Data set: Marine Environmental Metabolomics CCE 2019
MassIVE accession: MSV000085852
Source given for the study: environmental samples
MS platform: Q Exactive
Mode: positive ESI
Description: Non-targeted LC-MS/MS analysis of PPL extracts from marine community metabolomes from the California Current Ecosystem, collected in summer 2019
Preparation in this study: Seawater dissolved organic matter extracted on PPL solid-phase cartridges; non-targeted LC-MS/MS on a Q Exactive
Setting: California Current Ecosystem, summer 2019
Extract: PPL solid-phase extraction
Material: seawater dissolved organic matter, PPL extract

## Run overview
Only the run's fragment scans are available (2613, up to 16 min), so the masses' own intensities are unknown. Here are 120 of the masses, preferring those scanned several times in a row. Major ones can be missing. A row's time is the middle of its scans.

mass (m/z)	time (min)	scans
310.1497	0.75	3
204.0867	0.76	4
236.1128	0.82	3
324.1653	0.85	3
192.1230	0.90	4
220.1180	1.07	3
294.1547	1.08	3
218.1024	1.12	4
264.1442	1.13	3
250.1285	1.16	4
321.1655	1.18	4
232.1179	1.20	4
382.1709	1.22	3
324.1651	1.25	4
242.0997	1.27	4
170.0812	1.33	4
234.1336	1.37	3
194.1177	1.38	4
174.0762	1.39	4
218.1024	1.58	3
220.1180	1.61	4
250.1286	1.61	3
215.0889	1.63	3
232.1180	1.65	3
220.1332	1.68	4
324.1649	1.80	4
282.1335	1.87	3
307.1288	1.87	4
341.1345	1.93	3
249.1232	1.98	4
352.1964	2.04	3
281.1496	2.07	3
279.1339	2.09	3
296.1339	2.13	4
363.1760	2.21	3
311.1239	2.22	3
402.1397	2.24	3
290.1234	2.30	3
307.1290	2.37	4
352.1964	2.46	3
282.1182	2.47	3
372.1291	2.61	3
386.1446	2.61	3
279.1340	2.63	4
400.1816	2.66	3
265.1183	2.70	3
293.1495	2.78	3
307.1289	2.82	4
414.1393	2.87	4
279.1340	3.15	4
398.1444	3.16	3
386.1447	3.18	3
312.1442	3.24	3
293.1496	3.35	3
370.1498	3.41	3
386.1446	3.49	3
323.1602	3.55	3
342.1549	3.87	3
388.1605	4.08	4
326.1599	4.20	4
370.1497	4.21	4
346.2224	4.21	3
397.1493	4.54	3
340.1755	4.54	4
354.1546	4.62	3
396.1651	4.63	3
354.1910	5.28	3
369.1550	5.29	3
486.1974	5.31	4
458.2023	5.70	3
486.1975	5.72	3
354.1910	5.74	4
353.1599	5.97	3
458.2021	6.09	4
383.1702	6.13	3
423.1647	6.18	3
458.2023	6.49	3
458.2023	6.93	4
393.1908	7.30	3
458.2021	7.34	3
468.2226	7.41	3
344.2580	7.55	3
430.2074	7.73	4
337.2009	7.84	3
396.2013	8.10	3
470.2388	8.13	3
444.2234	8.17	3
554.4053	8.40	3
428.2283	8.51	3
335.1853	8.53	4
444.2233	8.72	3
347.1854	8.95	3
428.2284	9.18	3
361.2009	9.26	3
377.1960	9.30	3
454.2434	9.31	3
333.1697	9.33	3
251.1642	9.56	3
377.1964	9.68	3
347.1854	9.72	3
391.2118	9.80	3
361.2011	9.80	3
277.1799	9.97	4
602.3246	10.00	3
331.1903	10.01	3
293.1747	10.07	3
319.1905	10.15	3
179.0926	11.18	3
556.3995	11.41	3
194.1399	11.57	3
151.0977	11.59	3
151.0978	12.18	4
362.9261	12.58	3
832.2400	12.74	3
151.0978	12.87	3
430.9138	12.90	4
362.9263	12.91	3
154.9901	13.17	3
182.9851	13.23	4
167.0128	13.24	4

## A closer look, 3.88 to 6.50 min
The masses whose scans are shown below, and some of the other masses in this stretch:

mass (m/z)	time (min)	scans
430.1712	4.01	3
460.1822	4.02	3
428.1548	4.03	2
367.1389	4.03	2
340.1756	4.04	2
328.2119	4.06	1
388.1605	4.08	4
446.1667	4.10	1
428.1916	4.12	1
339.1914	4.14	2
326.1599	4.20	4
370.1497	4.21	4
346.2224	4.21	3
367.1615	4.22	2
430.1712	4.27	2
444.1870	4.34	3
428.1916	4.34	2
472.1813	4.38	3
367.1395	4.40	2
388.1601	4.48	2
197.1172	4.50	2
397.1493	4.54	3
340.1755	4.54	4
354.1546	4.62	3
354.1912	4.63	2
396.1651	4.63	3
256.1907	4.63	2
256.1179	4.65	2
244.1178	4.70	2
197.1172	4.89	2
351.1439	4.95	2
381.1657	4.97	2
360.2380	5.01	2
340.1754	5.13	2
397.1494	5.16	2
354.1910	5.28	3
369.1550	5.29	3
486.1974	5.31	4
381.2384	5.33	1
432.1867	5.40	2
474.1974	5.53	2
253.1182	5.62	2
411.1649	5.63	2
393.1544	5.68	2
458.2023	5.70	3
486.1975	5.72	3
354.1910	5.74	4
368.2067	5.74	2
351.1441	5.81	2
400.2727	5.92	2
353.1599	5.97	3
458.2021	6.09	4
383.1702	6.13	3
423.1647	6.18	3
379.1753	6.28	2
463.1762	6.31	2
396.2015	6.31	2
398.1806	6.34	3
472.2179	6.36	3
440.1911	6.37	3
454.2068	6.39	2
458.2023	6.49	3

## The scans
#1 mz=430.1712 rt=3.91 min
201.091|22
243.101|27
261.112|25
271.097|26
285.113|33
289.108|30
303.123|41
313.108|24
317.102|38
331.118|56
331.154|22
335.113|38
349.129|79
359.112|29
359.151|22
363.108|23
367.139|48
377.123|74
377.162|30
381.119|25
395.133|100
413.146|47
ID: Likely formula C19H24O10 ([M+NH4]+, ion C19H28NO10+).
Peak formulas, by exact mass:
201.091 C13H13O2+
261.112 C15H17O4+
271.097 C16H15O4+
285.113 C17H17O4+
289.108 C16H17O5+
303.123 C17H19O5+
313.108 C18H17O5+
317.102 C17H17O6+
331.118 C18H19O6+
335.113 C17H19O7+
349.129 C18H21O7+
359.112 C19H19O7+
363.108 C18H19O8+
367.139 C18H23O8+
377.123 C19H21O8+
381.119 C18H21O9+
395.133 C19H23O9+
413.146 C19H25O10+

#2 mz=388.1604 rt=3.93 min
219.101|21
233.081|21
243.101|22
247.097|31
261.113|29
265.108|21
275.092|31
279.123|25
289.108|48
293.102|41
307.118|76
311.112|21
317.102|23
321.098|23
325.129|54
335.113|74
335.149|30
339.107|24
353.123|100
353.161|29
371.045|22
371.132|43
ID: Likely formula C17H22O9 ([M+NH4]+, ion C17H26NO9+).
Peak formulas, by exact mass:
243.101 C15H15O3+
247.097 C14H15O4+
261.113 C15H17O4+
265.108 C14H17O5+
275.092 C15H15O5+
279.123 C15H19O5+
289.108 C16H17O5+
293.102 C15H17O6+
307.118 C16H19O6+
317.102 C17H17O6+
321.098 C16H17O7+
325.129 C16H21O7+
335.113 C17H19O7+
353.123 C17H21O8+

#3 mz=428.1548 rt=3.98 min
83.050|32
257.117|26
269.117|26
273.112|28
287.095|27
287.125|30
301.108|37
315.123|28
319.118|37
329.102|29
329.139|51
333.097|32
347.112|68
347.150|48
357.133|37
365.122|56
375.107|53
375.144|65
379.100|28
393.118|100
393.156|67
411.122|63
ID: Likely formula C19H22O10 ([M+NH4]+, ion C19H26NO10+).

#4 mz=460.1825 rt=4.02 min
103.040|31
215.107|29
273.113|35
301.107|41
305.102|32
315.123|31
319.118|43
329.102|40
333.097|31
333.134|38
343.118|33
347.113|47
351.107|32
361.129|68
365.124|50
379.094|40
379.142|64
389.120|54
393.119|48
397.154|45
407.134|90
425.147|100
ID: Composition C20H30NO11+; not identified further.
Peak formulas, by exact mass:
103.040 C4H7O3+
215.107 C14H15O2+
301.107 C17H17O5+
315.123 C18H19O5+
319.118 C17H19O6+
329.102 C18H17O6+
333.097 C17H17O7+
333.134 C18H21O6+
343.118 C19H19O6+
347.113 C18H19O7+
361.129 C19H21O7+
365.124 C18H21O8+
393.119 C19H21O9+
407.134 C20H23O9+

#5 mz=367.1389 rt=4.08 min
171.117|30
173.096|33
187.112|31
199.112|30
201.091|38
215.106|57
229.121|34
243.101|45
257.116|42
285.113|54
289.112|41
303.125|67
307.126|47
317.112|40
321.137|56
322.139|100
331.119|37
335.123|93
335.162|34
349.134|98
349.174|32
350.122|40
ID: Composition C18H23O8+; not identified further. A better scan would help confirm this.

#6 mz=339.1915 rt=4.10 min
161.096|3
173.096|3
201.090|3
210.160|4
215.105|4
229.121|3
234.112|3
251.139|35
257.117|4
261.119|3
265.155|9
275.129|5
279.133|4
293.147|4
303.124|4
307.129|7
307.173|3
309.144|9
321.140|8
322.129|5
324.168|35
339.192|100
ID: Ion formula probably C17H27N2O5+. A better scan would help confirm this.
Peak formulas, by exact mass:
161.096 C11H13O+
173.096 C12H13O+
234.112 C13H16NO3+
251.139 C13H19N2O3+
257.117 C16H17O3+
265.155 C14H21N2O3+
275.129 C16H19O4+
309.144 C15H21N2O5+
324.168 C16H24N2O5+•
339.192 C17H27N2O5+ (precursor)

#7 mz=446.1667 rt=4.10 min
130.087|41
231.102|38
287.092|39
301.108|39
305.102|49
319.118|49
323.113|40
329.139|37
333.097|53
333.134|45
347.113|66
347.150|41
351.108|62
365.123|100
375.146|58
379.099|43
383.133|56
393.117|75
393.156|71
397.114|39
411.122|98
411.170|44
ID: Ion formula probably C19H28NO11+.
Peak formulas, by exact mass:
231.102 C14H15O3+
287.092 C16H15O5+
301.108 C17H17O5+
305.102 C16H17O6+
319.118 C17H19O6+
323.113 C16H19O7+
333.097 C17H17O7+
333.134 C18H21O6+
347.113 C18H19O7+
351.108 C17H19O8+
365.123 C18H21O8+
397.114 C18H21O10+

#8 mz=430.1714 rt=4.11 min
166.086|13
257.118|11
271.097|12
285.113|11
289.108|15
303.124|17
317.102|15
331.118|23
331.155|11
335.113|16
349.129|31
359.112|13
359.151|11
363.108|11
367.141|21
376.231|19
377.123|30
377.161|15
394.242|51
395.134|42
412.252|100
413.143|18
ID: Likely formula C19H24O10 ([M+NH4]+, ion C19H28NO10+).

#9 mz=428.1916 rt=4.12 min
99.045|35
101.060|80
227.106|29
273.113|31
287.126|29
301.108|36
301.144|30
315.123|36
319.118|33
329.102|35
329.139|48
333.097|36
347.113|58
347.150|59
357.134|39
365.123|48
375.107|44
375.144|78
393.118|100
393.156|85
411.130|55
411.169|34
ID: Likely formula C20H26O9 ([M+NH4]+, ion C20H30NO9+).
Peak formulas, by exact mass:
99.045 C5H7O2+
101.060 C5H9O2+
227.106 C15H15O2+
301.108 C17H17O5+
301.144 C18H21O4+
315.123 C18H19O5+
319.118 C17H19O6+
329.102 C18H17O6+
329.139 C19H21O5+
333.097 C17H17O7+
347.113 C18H19O7+
347.150 C19H23O6+
357.134 C20H21O6+
365.123 C18H21O8+
375.144 C20H23O7+
393.156 C20H25O8+

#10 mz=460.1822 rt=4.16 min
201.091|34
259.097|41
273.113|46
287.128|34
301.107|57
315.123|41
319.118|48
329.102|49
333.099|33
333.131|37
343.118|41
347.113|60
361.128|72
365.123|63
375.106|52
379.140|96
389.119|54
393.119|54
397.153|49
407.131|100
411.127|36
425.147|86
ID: Composition C20H30NO11+; not identified further.
Peak formulas, by exact mass:
201.091 C13H13O2+
287.128 C17H19O4+
301.107 C17H17O5+
315.123 C18H19O5+
319.118 C17H19O6+
329.102 C18H17O6+
343.118 C19H19O6+
347.113 C18H19O7+
361.128 C19H21O7+
365.123 C18H21O8+
379.140 C19H23O8+
393.119 C19H21O9+

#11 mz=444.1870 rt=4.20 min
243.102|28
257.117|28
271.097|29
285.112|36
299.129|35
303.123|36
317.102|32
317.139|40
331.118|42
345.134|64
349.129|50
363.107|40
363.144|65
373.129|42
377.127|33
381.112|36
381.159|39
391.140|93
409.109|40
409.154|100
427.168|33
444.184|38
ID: Likely formula C20H26O10 ([M+NH4]+, ion C20H30NO10+).
Peak formulas, by exact mass:
243.102 C15H15O3+
285.112 C17H17O4+
299.129 C18H19O4+
303.123 C17H19O5+
317.102 C17H17O6+
317.139 C18H21O5+
331.118 C18H19O6+
345.134 C19H21O6+
349.129 C18H21O7+
363.144 C19H23O7+
373.129 C20H21O7+
391.140 C20H23O8+
444.184 C20H30NO10+ (precursor)

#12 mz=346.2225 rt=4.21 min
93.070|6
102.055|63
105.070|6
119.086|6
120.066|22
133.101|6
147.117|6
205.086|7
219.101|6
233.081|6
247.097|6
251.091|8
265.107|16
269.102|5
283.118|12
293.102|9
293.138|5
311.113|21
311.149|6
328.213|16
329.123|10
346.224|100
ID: Likely formula C17H31NO6 ([M+H]+, ion C17H32NO6+).
Peak formulas, by exact mass:
93.070 C7H9+
102.055 C4H8NO2+
105.070 C8H9+
119.086 C9H11+
120.066 C4H10NO3+
133.101 C10H13+
147.117 C11H15+
328.213 C17H30NO5+
346.224 C17H32NO6+ (precursor)
Ranked candidates for C17H31NO6 [M+H]+:
CC(O)C(NC(=O)CCCCCCCCCCCC(=O)O)C(=O)O, p=0.18
something else, p=0.82

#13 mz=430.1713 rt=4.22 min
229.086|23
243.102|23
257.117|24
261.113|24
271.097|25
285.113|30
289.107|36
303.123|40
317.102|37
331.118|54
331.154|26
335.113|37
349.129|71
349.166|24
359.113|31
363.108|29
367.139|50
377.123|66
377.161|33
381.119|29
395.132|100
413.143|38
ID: Likely formula C19H24O10 ([M+NH4]+, ion C19H28NO10+).
Peak formulas, by exact mass:
229.086 C14H13O3+
257.117 C16H17O3+
261.113 C15H17O4+
271.097 C16H15O4+
285.113 C17H17O4+
289.107 C16H17O5+
303.123 C17H19O5+
317.102 C17H17O6+
331.118 C18H19O6+
335.113 C17H19O7+
349.129 C18H21O7+
359.113 C19H19O7+
363.108 C18H19O8+
367.139 C18H23O8+
377.123 C19H21O8+
381.119 C18H21O9+

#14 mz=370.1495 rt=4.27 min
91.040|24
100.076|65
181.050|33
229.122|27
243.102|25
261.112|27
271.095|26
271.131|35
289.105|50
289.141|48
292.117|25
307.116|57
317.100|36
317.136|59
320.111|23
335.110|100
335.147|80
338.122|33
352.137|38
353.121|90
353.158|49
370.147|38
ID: Composition C17H24NO8+; not identified further. A better scan would help confirm this.

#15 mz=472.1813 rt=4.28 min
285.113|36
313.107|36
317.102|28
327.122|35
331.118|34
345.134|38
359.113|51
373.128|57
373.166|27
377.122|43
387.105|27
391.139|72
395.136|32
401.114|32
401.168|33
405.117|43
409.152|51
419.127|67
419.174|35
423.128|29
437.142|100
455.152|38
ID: Likely formula C21H26O11 ([M+NH4]+, ion C21H30NO11+).

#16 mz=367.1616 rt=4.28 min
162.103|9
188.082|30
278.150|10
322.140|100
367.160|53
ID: Ion formula probably C16H23N4O6+.
Peak formulas, by exact mass:
162.103 C9H12N3+
188.082 C10H10N3O+
278.150 C14H20N3O3+
322.140 C15H20N3O5+
367.160 C16H23N4O6+ (precursor)

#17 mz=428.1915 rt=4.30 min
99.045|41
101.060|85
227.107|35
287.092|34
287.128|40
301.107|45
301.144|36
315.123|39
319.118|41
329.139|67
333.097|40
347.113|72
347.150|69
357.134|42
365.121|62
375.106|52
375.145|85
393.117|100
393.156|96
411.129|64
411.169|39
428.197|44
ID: Likely formula C20H26O9 ([M+NH4]+, ion C20H30NO9+).
Peak formulas, by exact mass:
99.045 C5H7O2+
101.060 C5H9O2+
227.107 C15H15O2+
287.128 C17H19O4+
301.107 C17H17O5+
301.144 C18H21O4+
315.123 C18H19O5+
319.118 C17H19O6+
329.139 C19H21O5+
333.097 C17H17O7+
347.113 C18H19O7+
347.150 C19H23O6+
357.134 C20H21O6+
375.145 C20H23O7+
393.156 C20H25O8+
428.197 C20H30NO9+ (precursor)

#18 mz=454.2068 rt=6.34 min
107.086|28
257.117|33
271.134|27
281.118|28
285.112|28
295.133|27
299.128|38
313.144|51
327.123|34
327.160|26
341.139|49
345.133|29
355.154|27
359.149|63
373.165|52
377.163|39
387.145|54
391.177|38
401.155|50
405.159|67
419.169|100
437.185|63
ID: Likely formula C22H28O9 ([M+NH4]+, ion C22H32NO9+).
Peak formulas, by exact mass:
107.086 C8H11+
257.117 C16H17O3+
271.134 C17H19O3+
295.133 C19H19O3+
313.144 C19H21O4+
327.123 C19H19O5+
327.160 C20H23O4+
341.139 C20H21O5+
345.133 C19H21O6+
359.149 C20H23O6+
373.165 C21H25O6+
387.145 C21H23O7+
391.177 C21H27O7+

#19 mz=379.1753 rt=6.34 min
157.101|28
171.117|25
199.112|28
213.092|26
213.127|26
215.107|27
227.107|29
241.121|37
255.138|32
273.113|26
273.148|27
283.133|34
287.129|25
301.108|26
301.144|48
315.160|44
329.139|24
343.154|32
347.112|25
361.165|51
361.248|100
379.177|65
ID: Likely formula C20H26O7 ([M+H]+, ion C20H27O7+).
Peak formulas, by exact mass:
157.101 C12H13+
171.117 C13H15+
199.112 C14H15O+
213.092 C14H13O2+
213.127 C15H17O+
215.107 C14H15O2+
227.107 C15H15O2+
255.138 C17H19O2+
273.113 C16H17O4+
273.148 C17H21O3+
283.133 C18H19O3+
287.129 C17H19O4+
301.108 C17H17O5+
301.144 C18H21O4+
315.160 C19H23O4+
329.139 C19H21O5+
343.154 C20H23O5+
361.165 C20H25O6+
379.177 C20H27O7+ (precursor)

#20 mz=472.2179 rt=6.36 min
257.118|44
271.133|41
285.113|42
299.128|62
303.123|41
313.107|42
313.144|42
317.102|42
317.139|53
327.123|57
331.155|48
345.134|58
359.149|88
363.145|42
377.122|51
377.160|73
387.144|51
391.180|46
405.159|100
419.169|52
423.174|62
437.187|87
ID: Composition C22H34NO10+; not identified further.

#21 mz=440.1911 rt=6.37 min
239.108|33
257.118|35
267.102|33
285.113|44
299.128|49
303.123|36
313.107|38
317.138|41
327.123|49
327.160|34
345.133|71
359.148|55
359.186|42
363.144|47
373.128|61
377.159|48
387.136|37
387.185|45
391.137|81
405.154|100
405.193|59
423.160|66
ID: Likely formula C21H26O9 ([M+NH4]+, ion C21H30NO9+).
Peak formulas, by exact mass:
239.108 C16H15O2+
257.118 C16H17O3+
299.128 C18H19O4+
303.123 C17H19O5+
313.107 C18H17O5+
317.138 C18H21O5+
327.123 C19H19O5+
327.160 C20H23O4+
345.133 C19H21O6+
363.144 C19H23O7+
377.159 C20H25O7+

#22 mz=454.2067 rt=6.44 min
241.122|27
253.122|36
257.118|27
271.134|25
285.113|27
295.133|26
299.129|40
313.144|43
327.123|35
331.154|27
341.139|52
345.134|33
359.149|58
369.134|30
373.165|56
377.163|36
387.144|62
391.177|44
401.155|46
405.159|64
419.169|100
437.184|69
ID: Likely formula C22H28O9 ([M+NH4]+, ion C22H32NO9+).
Peak formulas, by exact mass:
241.122 C16H17O2+
257.118 C16H17O3+
271.134 C17H19O3+
295.133 C19H19O3+
313.144 C19H21O4+
327.123 C19H19O5+
331.154 C19H23O5+
341.139 C20H21O5+
345.134 C19H21O6+
359.149 C20H23O6+
369.134 C21H21O6+
373.165 C21H25O6+
387.144 C21H23O7+

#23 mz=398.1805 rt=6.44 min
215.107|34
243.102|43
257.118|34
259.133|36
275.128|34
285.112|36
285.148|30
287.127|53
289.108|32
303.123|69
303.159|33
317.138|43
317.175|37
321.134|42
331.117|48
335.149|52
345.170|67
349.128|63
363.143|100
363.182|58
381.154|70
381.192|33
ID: Likely formula C19H24O8 ([M+NH4]+, ion C19H28NO8+).
Peak formulas, by exact mass:
215.107 C14H15O2+
257.118 C16H17O3+
259.133 C16H19O3+
275.128 C16H19O4+
285.112 C17H17O4+
285.148 C18H21O3+
289.108 C16H17O5+
303.123 C17H19O5+
303.159 C18H23O4+
317.138 C18H21O5+
321.134 C17H21O6+
331.117 C18H19O6+
335.149 C18H23O6+
349.128 C18H21O7+

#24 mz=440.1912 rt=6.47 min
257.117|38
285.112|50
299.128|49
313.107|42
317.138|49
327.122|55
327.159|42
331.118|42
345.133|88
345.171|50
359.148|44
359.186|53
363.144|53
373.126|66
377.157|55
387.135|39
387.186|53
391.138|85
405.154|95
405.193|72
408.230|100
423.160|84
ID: Composition C21H30NO9+; not identified further.
Peak formulas, by exact mass:
257.117 C16H17O3+
299.128 C18H19O4+
313.107 C18H17O5+
317.138 C18H21O5+
327.159 C20H23O4+
331.118 C18H19O6+
345.133 C19H21O6+
345.171 C20H25O5+
363.144 C19H23O7+

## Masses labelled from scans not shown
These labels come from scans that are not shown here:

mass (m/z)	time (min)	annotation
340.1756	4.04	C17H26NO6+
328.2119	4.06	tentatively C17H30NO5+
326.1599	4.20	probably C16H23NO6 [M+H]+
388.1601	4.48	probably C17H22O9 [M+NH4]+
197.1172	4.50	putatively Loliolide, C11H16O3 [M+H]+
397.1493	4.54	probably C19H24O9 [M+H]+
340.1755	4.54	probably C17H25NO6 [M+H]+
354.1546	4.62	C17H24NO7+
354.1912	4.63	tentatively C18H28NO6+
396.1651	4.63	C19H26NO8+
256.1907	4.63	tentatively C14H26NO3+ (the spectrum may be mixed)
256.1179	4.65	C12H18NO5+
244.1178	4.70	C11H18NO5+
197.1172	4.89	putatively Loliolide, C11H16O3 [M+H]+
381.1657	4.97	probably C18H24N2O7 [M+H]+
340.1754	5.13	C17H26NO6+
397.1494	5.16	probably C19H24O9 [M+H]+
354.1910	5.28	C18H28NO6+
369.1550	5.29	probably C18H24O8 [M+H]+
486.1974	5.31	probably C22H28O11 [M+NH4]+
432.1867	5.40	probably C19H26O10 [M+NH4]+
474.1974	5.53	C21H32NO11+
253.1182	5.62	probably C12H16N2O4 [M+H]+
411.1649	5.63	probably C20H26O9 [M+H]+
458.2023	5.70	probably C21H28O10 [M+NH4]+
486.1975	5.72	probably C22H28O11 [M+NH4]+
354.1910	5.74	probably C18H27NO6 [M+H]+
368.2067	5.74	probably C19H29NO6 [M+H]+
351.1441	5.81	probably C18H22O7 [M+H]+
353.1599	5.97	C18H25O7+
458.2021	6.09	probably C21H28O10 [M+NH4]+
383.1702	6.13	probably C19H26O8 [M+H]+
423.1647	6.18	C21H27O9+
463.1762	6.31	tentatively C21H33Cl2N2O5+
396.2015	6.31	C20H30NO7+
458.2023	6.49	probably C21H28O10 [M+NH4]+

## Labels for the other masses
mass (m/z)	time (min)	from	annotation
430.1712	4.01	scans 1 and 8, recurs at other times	probably C19H24O10 [M+NH4]+ (perhaps background, or a peak's tail)
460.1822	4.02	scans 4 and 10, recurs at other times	C20H30NO11+ (perhaps background, or a peak's tail)
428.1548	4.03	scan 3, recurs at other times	probably C19H22O10 [M+NH4]+ (perhaps background, or a peak's tail)
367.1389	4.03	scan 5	probably C18H23O8+
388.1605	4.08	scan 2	probably C17H22O9 [M+NH4]+
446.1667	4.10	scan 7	tentatively C19H28NO11+
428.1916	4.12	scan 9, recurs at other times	probably C20H26O9 [M+NH4]+ (perhaps background, or a peak's tail)
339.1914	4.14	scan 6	tentatively C17H27N2O5+
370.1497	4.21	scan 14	probably C17H24NO8+
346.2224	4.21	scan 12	probably C17H31NO6 [M+H]+
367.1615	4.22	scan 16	tentatively C16H23N4O6+
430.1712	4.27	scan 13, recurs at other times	probably C19H24O10 [M+NH4]+ (perhaps background, or a peak's tail)
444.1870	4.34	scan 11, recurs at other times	probably C20H26O10 [M+NH4]+ (perhaps background, or a peak's tail)
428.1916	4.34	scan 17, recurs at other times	probably C20H26O9 [M+NH4]+ (perhaps background, or a peak's tail)
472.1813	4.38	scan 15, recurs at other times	probably C21H26O11 [M+NH4]+ (perhaps background, or a peak's tail)
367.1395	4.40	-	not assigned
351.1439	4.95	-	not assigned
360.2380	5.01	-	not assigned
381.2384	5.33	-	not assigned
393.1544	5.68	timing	probably [M+H-H2O]+ of the molecule that gives 411.1649 (C20H26O9)
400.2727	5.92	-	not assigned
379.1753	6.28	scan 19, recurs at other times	probably C20H26O7 [M+H]+ (perhaps background, or a peak's tail)
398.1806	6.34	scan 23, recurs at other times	probably C19H24O8 [M+NH4]+ (perhaps background, or a peak's tail)
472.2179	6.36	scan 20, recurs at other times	probably C22H34NO10+ (perhaps background, or a peak's tail)
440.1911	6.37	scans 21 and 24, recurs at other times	probably C21H26O9 [M+NH4]+ (perhaps background, or a peak's tail)
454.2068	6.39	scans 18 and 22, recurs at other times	probably C22H28O9 [M+NH4]+ (perhaps background, or a peak's tail)

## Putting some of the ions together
- At 5.63 min, 2 masses probably come from one molecule, C20H26O9: 411.1649 [M+H]+ and 393.1544 [M+H-H2O]+.